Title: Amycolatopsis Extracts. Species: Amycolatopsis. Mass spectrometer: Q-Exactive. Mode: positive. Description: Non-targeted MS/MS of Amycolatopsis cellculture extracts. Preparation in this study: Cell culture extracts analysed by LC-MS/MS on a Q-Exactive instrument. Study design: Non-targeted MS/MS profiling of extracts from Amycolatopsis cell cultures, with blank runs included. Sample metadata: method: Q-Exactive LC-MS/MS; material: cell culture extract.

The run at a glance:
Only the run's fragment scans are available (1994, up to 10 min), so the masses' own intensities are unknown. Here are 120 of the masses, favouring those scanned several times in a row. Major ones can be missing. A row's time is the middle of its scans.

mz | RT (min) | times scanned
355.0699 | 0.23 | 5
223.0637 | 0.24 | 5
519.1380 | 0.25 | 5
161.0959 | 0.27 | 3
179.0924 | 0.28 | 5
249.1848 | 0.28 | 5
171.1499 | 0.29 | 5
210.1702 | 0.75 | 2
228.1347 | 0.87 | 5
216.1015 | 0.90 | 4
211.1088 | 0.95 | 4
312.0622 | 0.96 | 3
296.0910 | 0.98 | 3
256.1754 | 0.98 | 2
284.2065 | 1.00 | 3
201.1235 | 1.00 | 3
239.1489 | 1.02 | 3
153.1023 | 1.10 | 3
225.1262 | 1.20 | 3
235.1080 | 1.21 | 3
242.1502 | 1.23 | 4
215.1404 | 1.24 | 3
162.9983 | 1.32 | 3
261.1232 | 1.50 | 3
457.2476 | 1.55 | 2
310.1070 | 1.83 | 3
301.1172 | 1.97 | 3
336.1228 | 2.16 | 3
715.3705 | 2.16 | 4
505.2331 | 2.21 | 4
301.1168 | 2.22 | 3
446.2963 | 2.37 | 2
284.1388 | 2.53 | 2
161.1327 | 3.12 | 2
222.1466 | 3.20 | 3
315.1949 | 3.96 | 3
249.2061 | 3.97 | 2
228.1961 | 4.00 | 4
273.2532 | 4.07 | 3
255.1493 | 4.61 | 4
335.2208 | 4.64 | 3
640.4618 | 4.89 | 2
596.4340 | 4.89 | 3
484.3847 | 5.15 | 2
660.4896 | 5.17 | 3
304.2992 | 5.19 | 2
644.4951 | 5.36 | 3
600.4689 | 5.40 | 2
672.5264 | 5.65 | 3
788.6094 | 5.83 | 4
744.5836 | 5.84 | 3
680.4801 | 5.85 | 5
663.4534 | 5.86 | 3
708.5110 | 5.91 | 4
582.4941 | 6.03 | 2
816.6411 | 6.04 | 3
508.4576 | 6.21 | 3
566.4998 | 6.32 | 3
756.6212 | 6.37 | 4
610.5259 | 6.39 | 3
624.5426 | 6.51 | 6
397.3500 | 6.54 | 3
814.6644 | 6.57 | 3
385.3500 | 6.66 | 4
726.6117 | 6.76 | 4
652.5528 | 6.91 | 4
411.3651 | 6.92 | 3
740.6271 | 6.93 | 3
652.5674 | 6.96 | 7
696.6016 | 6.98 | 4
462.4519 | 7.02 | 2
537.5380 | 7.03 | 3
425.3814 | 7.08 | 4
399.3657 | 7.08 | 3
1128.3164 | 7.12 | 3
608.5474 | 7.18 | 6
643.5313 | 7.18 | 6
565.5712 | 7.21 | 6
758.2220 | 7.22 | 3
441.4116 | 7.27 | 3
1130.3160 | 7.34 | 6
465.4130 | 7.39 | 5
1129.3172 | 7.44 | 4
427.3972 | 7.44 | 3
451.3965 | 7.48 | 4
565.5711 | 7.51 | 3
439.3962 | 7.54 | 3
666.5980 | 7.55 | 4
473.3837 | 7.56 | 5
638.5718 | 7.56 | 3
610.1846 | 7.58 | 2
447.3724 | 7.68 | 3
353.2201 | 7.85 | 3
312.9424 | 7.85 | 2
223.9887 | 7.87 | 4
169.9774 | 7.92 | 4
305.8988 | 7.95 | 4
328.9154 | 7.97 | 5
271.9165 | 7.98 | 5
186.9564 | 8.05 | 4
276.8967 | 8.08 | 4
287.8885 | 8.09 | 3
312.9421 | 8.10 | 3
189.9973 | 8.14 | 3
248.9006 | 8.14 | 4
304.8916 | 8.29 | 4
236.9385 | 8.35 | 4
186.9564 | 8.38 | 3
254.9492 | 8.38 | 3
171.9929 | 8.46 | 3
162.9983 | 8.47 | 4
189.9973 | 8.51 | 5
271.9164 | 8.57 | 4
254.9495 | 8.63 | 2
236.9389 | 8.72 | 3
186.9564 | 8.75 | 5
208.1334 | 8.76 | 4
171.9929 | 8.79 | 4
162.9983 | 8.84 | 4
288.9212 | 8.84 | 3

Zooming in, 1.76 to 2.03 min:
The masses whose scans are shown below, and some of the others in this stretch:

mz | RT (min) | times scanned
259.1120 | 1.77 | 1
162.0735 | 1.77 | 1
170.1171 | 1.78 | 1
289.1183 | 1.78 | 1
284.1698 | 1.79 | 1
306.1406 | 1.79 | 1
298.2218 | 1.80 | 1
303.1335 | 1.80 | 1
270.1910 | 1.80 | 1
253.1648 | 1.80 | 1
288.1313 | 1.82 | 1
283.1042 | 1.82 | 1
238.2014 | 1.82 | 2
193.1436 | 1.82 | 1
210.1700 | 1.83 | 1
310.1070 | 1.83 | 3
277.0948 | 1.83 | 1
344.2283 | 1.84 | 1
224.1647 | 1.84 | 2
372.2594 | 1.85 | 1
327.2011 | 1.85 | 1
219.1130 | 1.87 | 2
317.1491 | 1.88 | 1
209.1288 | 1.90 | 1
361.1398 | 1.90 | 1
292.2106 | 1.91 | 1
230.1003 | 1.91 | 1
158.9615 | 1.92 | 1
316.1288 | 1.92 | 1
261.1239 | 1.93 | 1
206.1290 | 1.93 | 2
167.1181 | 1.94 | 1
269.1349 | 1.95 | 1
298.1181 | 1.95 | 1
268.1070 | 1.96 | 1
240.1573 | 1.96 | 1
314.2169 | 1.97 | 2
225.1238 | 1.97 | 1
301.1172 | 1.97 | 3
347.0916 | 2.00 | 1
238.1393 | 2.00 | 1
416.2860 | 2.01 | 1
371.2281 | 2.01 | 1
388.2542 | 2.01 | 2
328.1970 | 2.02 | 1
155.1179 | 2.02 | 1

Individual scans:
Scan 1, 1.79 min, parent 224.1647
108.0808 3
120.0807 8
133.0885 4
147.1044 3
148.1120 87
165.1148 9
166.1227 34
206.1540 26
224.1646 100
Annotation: Ion C13H22NO2+, likely [M+H]+ of C13H21NO2; structure open.
Fragment ions: 120.0807 C8H10N+; 148.1120 C10H14N+ (C3H8O2 lost); 166.1227 C10H16NO+ (C3H6O lost); 206.1540 C13H20NO+ (H2O lost); 224.1646 precursor
Possible structures for C13H21NO2 [M+H]+ (probability): 2-[N-(1-hydroxypropan-2-yl)-4-methylanilino]propan-1-ol, Cc1ccc(N(C(C)CO)C(C)CO)cc1: 0.08; 2-[N-(1-hydroxypropan-2-yl)-3-methylanilino]propan-1-ol, Cc1cccc(N(C(C)CO)C(C)CO)c1: 0.03; none of these: 0.89

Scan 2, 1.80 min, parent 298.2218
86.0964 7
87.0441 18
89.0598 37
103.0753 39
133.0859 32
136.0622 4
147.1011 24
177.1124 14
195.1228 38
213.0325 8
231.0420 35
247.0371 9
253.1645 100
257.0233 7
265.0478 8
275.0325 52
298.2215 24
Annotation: Ion C13H32NO6+, likely [M+NH4]+ of C13H28O6; structure open.
Fragment ions: 87.0441 C4H7O2+; 89.0598 C4H9O2+; 103.0753 C5H11O2+; 133.0859 C6H13O3+; 147.1011 C7H15O3+; 195.1228 C8H19O5+; 253.1645 C11H25O6+ (C2H7N lost); 298.2215 precursor

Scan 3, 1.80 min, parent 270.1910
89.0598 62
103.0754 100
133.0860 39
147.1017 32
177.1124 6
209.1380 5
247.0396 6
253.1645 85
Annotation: Best structure, with high confidence: 2,5,8,11,14-Pentaoxahexadecan-16-ol, COCCOCCOCCOCCOCCO (C11H24O6, [M+NH4]+).
Fragment ions: 89.0598 C4H9O2+; 103.0754 C5H11O2+ (*CCOCCOC); 133.0860 C6H13O3+; 147.1017 C7H15O3+ (*CCOCCOCCOC); 177.1124 C8H17O4+; 209.1380 C9H21O5+ (C2H7NO lost); 253.1645 C11H25O6+ (NH3 lost)
Possible structures for C11H24O6 [M+NH4]+ (probability): 2,5,8,11,14-Pentaoxahexadecan-16-ol, COCCOCCOCCOCCOCCO: 0.95; none of these: 0.05

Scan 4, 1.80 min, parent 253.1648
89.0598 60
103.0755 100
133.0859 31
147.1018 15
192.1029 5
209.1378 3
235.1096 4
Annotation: Appears at about the same time as scan 3, and together they fit one molecule, C11H24O6, as [M+NH4]+ there and [M+H]+ here. [M+H]+ of C11H24O6, probably 2,5,8,11,14-Pentaoxahexadecan-16-ol, COCCOCCOCCOCCOCCO. Class: Organooxygen compounds.
Fragment ions: 89.0598 C4H9O2+; 103.0755 C5H11O2+ (*CCOCCOC); 133.0859 C6H13O3+; 147.1018 C7H15O3+ (*CCOCCOCCOC)
Possible structures for C11H24O6 [M+H]+ (probability): 2,5,8,11,14-Pentaoxahexadecan-16-ol, COCCOCCOCCOCCOCCO: 0.84; none of these: 0.16

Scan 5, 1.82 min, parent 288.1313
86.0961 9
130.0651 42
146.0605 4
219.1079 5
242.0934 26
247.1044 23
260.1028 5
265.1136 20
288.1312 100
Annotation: Ion C13H19N3NaO3+, likely [M+Na]+ of C13H19N3O3; structure open. This ion alone may not settle the call.
Fragment ions: 86.0961 C5H12N+; 130.0651 C9H8N+; 146.0605 C9H8NO+; 247.1044 C11H16N2NaO3+ (C2H3N lost); 288.1312 precursor

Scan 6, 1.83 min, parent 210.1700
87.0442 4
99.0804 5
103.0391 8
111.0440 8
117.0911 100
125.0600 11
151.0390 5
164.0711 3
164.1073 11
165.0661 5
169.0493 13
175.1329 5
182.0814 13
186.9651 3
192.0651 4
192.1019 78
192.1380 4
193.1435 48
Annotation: The ion is C9H24NO4+. This ion alone may not settle the call.
Fragment ions: 99.0804 C6H11O+; 103.0391 C4H7O3+; 117.0911 C6H13O2+; 175.1329 C9H19O3+ (H2O + NH3 lost); 193.1435 C9H21O4+ (NH3 lost)

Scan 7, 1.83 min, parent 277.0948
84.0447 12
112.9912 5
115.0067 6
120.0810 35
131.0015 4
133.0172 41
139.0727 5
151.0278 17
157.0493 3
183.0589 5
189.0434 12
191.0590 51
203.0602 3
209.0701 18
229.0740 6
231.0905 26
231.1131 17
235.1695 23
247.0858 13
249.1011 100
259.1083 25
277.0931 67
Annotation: Reads as calcium adduct ion (CaC10H21O6+).

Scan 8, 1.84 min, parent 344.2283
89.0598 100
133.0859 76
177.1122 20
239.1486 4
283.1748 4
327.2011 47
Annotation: Best structure, with high confidence: heptaethylene glycol, OCCOCCOCCOCCOCCOCCOCCO (C14H30O8, [M+NH4]+).
Fragment ions: 89.0598 C4H9O2+ (*CCOCCO); 133.0859 C6H13O3+ (*CCOCCOCCO); 177.1122 C8H17O4+ (*CCOCCOCCOCCO); 283.1748 C12H27O7+ (*OCCOCCOCCOCCOCCOCCO); 327.2011 C14H31O8+ (NH3 lost)
Possible structures for C14H30O8 [M+NH4]+ (probability): heptaethylene glycol, OCCOCCOCCOCCOCCOCCOCCO: 0.96; none of these: 0.04

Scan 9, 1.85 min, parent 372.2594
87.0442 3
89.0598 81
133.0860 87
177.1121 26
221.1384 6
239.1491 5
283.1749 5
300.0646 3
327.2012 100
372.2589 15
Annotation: Ion C16H38NO8+, likely [M+NH4]+ of C16H34O8; structure open. Class: Organooxygen compounds.
Fragment ions: 89.0598 C4H9O2+; 133.0860 C6H13O3+; 177.1121 C8H17O4+; 239.1491 C10H23O6+; 283.1749 C12H27O7+ (C4H11NO lost); 327.2012 C14H31O8+ (C2H7N lost); 372.2589 precursor
Possible structures for C16H34O8 [M+NH4]+ (probability): CCOCCOCCOCCOCCOCCOCCOCCO: 0.20; none of these: 0.80

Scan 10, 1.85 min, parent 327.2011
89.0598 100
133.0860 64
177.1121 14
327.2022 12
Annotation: Comes out with scan 8, and together they fit one molecule, C14H30O8, as [M+NH4]+ there and [M+H]+ here. The ion is then C14H31O8+.
Fragment ions: 89.0598 C4H9O2+; 133.0860 C6H13O3+; 177.1121 C8H17O4+; 327.2022 precursor

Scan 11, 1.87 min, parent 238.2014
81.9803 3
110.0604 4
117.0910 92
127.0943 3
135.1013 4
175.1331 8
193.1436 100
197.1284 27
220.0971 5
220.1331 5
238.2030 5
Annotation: Ion C11H28NO4+, likely [M+NH4]+ of C11H24O4; structure open.
Fragment ions: 117.0910 C6H13O2+; 175.1331 C9H19O3+; 193.1436 C9H21O4+ (C2H7N lost); 238.2030 precursor

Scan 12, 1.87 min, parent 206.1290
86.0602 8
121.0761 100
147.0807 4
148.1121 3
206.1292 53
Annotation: Ion C11H16N3O+, likely [M+H]+ of C11H15N3O; structure open.
Fragment ions: 86.0602 C4H8NO+; 121.0761 C7H9N2+ (C4H7NO lost); 147.0807 C10H11O+ (CH5N3 lost); 206.1292 precursor

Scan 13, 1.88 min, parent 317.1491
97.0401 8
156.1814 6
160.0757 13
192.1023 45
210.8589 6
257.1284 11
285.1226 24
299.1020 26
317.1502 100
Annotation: Neutral losses: CH4O to 285.1226, C2H4O2 to 257.1284. Low-mass fragments fit 97.0401 C4H5N2O+.

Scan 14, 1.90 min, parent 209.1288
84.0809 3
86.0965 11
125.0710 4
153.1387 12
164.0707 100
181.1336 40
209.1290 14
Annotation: The ion is C11H17N2O2+.
Fragment ions: 86.0965 C5H12N+; 125.0710 C6H9N2O+ (C5H8O lost); 153.1387 C9H17N2+ (C2O2 lost); 164.0707 C9H10NO2+ (C2H7N lost); 181.1336 C10H17N2O+ (CO lost); 209.1290 precursor

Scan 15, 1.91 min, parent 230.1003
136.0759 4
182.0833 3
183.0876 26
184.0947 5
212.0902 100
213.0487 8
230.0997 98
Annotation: The ion is C13H13N2O2+. The selected precursor is its M+1 isotope peak.

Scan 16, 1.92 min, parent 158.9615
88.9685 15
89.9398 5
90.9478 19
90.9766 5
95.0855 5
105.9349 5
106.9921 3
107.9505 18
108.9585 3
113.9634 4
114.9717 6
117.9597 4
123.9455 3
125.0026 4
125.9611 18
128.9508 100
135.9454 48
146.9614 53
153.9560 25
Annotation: Likely salt cluster ion.

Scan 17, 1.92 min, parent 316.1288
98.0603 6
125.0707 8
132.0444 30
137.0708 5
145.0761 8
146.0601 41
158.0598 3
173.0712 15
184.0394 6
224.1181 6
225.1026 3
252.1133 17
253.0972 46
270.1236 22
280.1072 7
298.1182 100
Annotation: Ion C16H18N3O4+, likely [M+H]+ of C16H17N3O4; structure open.
Fragment ions: 98.0603 C5H8NO+; 125.0707 C6H9N2O+; 132.0444 C8H6NO+; 137.0708 C7H9N2O+; 145.0761 C9H9N2+; 146.0601 C9H8NO+; 173.0712 C10H9N2O+; 184.0394 C11H6NO2+; 224.1181 C14H14N3+ (C2H4O4 lost); 252.1133 C15H14N3O+ (CH2O2 + H2O lost); 253.0972 C15H13N2O2+ (CH5NO2 lost); 270.1236 C15H16N3O2+ (CH2O2 lost); 280.1072 C16H14N3O2+ (2 H2O lost); 298.1182 C16H16N3O3+ (H2O lost)
Possible structures for C16H17N3O4 [M+H]+ (probability): Asperochramide D, O=C1NC(CC2(O)C(=O)Nc3ccccc32)C(=O)N2CCCC12: 0.34; O=C1C2CC3(O)c4cccc(O)c4NC3N2C(=O)C2CCCN12 (in silico): 0.03; none of these: 0.63

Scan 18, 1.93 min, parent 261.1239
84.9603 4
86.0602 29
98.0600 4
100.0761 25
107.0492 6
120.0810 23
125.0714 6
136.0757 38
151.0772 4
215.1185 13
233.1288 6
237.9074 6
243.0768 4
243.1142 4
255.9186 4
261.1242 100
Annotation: [M+H]+ of C14H16N2O3; a weak lead is cyclo(tyrosyl-prolyl), O=C1NC(Cc2ccc(O)cc2)C(=O)N2CCCC12 or something close to it. Class: Carboxylic acids and derivatives.
Fragment ions: 86.0602 C4H8NO+; 98.0600 C5H8NO+; 100.0761 C5H10NO+; 107.0492 C7H7O+; 120.0810 C8H10N+; 125.0714 C6H9N2O+; 136.0757 C8H10NO+; 215.1185 C13H15N2O+ (CH2O2 lost); 233.1288 C13H17N2O2+ (CO lost); 243.1142 C14H15N2O2+ (H2O lost); 261.1242 precursor

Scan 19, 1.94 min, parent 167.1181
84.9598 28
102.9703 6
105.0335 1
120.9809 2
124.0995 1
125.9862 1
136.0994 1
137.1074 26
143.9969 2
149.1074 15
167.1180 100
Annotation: The ion is C9H15N2O+.
Fragment ions: 137.1074 C8H13N2+ (CH2O lost); 149.1074 C9H13N2+ (H2O lost); 167.1180 precursor

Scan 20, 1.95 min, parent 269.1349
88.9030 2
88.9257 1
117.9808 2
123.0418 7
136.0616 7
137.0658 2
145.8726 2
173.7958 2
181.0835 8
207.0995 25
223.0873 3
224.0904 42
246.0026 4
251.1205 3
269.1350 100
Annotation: Unassigned.

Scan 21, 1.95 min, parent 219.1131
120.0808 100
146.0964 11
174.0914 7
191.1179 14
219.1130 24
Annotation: The ion is C12H15N2O2+.
Fragment ions: 120.0808 C8H10N+ (C4H5NO2 lost); 146.0964 C10H12N+ (C2H3NO2 lost); 174.0914 C11H12NO+ (CH3NO lost); 191.1179 C11H15N2O+ (CO lost); 219.1130 precursor
Possible structures for C12H14N2O2 [M+H]+ (probability): Cyclo(L-Phe-Ala), CC1NC(=O)C(Cc2ccccc2)NC1=O: 0.46; none of these: 0.54

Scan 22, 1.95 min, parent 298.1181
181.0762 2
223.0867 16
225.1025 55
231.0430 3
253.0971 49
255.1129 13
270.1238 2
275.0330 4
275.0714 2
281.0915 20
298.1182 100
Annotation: Appears at about the same time as scan 17, and together they fit one molecule, C16H17N3O4, as [M+H]+ there and [M+H-H2O]+ here. That would make the ion C16H16N3O3+.
Fragment ions: 223.0867 C14H11N2O+ (C2H5NO2 lost); 225.1025 C14H13N2O+ (C2H3NO2 lost); 253.0971 C15H13N2O2+ (CH3NO lost); 255.1129 C15H15N2O2+ (HNCO lost); 281.0915 C16H13N2O3+ (NH3 lost); 298.1182 precursor

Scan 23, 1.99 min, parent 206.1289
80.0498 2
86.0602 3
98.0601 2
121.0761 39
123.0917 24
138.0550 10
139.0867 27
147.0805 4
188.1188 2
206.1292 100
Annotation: The ion is C11H16N3O+.
Fragment ions: 80.0498 C5H6N+; 86.0602 C4H8NO+; 98.0601 C5H8NO+; 121.0761 C7H9N2+ (C4H7NO lost); 123.0917 C7H11N2+ (C4H5NO lost); 139.0867 C7H11N2O+ (C4H5N lost); 147.0805 C10H11O+ (CH5N3 lost); 206.1292 precursor

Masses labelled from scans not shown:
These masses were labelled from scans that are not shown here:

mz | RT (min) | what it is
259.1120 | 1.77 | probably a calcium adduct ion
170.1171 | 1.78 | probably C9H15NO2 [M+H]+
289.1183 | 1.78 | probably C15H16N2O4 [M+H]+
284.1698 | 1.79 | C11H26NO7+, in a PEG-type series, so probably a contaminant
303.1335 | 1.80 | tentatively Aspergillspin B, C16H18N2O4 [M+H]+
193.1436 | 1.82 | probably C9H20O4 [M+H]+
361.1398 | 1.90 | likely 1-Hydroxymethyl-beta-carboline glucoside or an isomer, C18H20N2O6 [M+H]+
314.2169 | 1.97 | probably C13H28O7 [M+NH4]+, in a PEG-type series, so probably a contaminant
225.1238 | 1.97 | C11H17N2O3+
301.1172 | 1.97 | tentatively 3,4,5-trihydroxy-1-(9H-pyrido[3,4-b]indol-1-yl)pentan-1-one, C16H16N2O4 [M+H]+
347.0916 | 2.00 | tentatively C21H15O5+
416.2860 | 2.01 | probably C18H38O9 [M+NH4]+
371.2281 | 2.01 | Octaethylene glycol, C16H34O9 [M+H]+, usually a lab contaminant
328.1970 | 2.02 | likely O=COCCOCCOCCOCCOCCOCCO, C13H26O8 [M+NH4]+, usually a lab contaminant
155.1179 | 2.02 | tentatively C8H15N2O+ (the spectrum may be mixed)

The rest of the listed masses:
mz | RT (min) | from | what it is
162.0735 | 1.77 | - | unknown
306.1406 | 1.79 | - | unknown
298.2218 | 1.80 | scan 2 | probably C13H28O6 [M+NH4]+
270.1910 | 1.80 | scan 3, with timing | probably [M+NH4]+ of the molecule that gives 253.1648 (likely 2,5,8,11,14-Pentaoxahexadecan-16-ol), usually a lab contaminant
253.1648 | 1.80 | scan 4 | likely 2,5,8,11,14-Pentaoxahexadecan-16-ol, C11H24O6 [M+H]+, usually a lab contaminant
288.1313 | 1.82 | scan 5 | probably C13H19N3O3 [M+Na]+
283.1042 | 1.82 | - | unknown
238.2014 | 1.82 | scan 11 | probably C11H24O4 [M+NH4]+
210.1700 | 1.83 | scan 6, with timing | probably [M+NH4]+ of the molecule that gives 193.1436 (C9H20O4)
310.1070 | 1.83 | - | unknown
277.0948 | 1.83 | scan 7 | probably a calcium adduct ion
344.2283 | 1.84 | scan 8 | heptaethylene glycol, C14H30O8 [M+NH4]+, usually a lab contaminant
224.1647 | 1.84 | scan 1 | probably C13H21NO2 [M+H]+
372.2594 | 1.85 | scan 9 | probably C16H34O8 [M+NH4]+
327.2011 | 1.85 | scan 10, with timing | probably [M+H]+ of the molecule that gives 344.2283 (heptaethylene glycol), usually a lab contaminant
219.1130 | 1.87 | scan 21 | C12H15N2O2+
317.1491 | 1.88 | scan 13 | unknown
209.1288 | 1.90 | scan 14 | C11H17N2O2+
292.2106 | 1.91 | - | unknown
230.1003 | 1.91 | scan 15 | perhaps an isotope peak of C13H13N2O2+
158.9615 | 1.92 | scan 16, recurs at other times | probably a salt cluster ion (perhaps background, or a peak's tail)
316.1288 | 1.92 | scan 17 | probably C16H17N3O4 [M+H]+
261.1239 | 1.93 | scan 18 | tentatively cyclo(tyrosyl-prolyl) or an isomer, C14H16N2O3 [M+H]+
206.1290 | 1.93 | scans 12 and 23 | probably C11H15N3O [M+H]+
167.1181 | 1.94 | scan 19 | C9H15N2O+
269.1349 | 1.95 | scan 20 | unknown
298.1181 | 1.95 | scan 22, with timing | probably [M+H-H2O]+ of the molecule that gives 316.1288 (C16H17N3O4)
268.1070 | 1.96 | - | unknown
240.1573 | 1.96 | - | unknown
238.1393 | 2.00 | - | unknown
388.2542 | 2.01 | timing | probably [M+NH4]+ of the molecule that gives 371.2281 (Octaethylene glycol), usually a lab contaminant

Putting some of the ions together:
- At 1.80 min, 2 masses probably come from one molecule, likely 2,5,8,11,14-Pentaoxahexadecan-16-ol (C11H24O6), usually a lab contaminant: 253.1648 [M+H]+ and 270.1910 [M+NH4]+.
- At 1.82 min, 2 masses probably come from one molecule, C9H20O4: 193.1436 [M+H]+ and 210.1700 [M+NH4]+.
- At 1.84 min, 2 masses probably come from one molecule, heptaethylene glycol (C14H30O8), usually a lab contaminant: 344.2283 [M+NH4]+ and 327.2011 [M+H]+.
- At 1.92 min, 2 masses probably come from one molecule, C16H17N3O4: 316.1288 [M+H]+ and 298.1181 [M+H-H2O]+.
- At 2.01 min, 2 masses probably come from one molecule, Octaethylene glycol (C16H34O9), usually a lab contaminant: 371.2281 [M+H]+ and 388.2542 [M+NH4]+.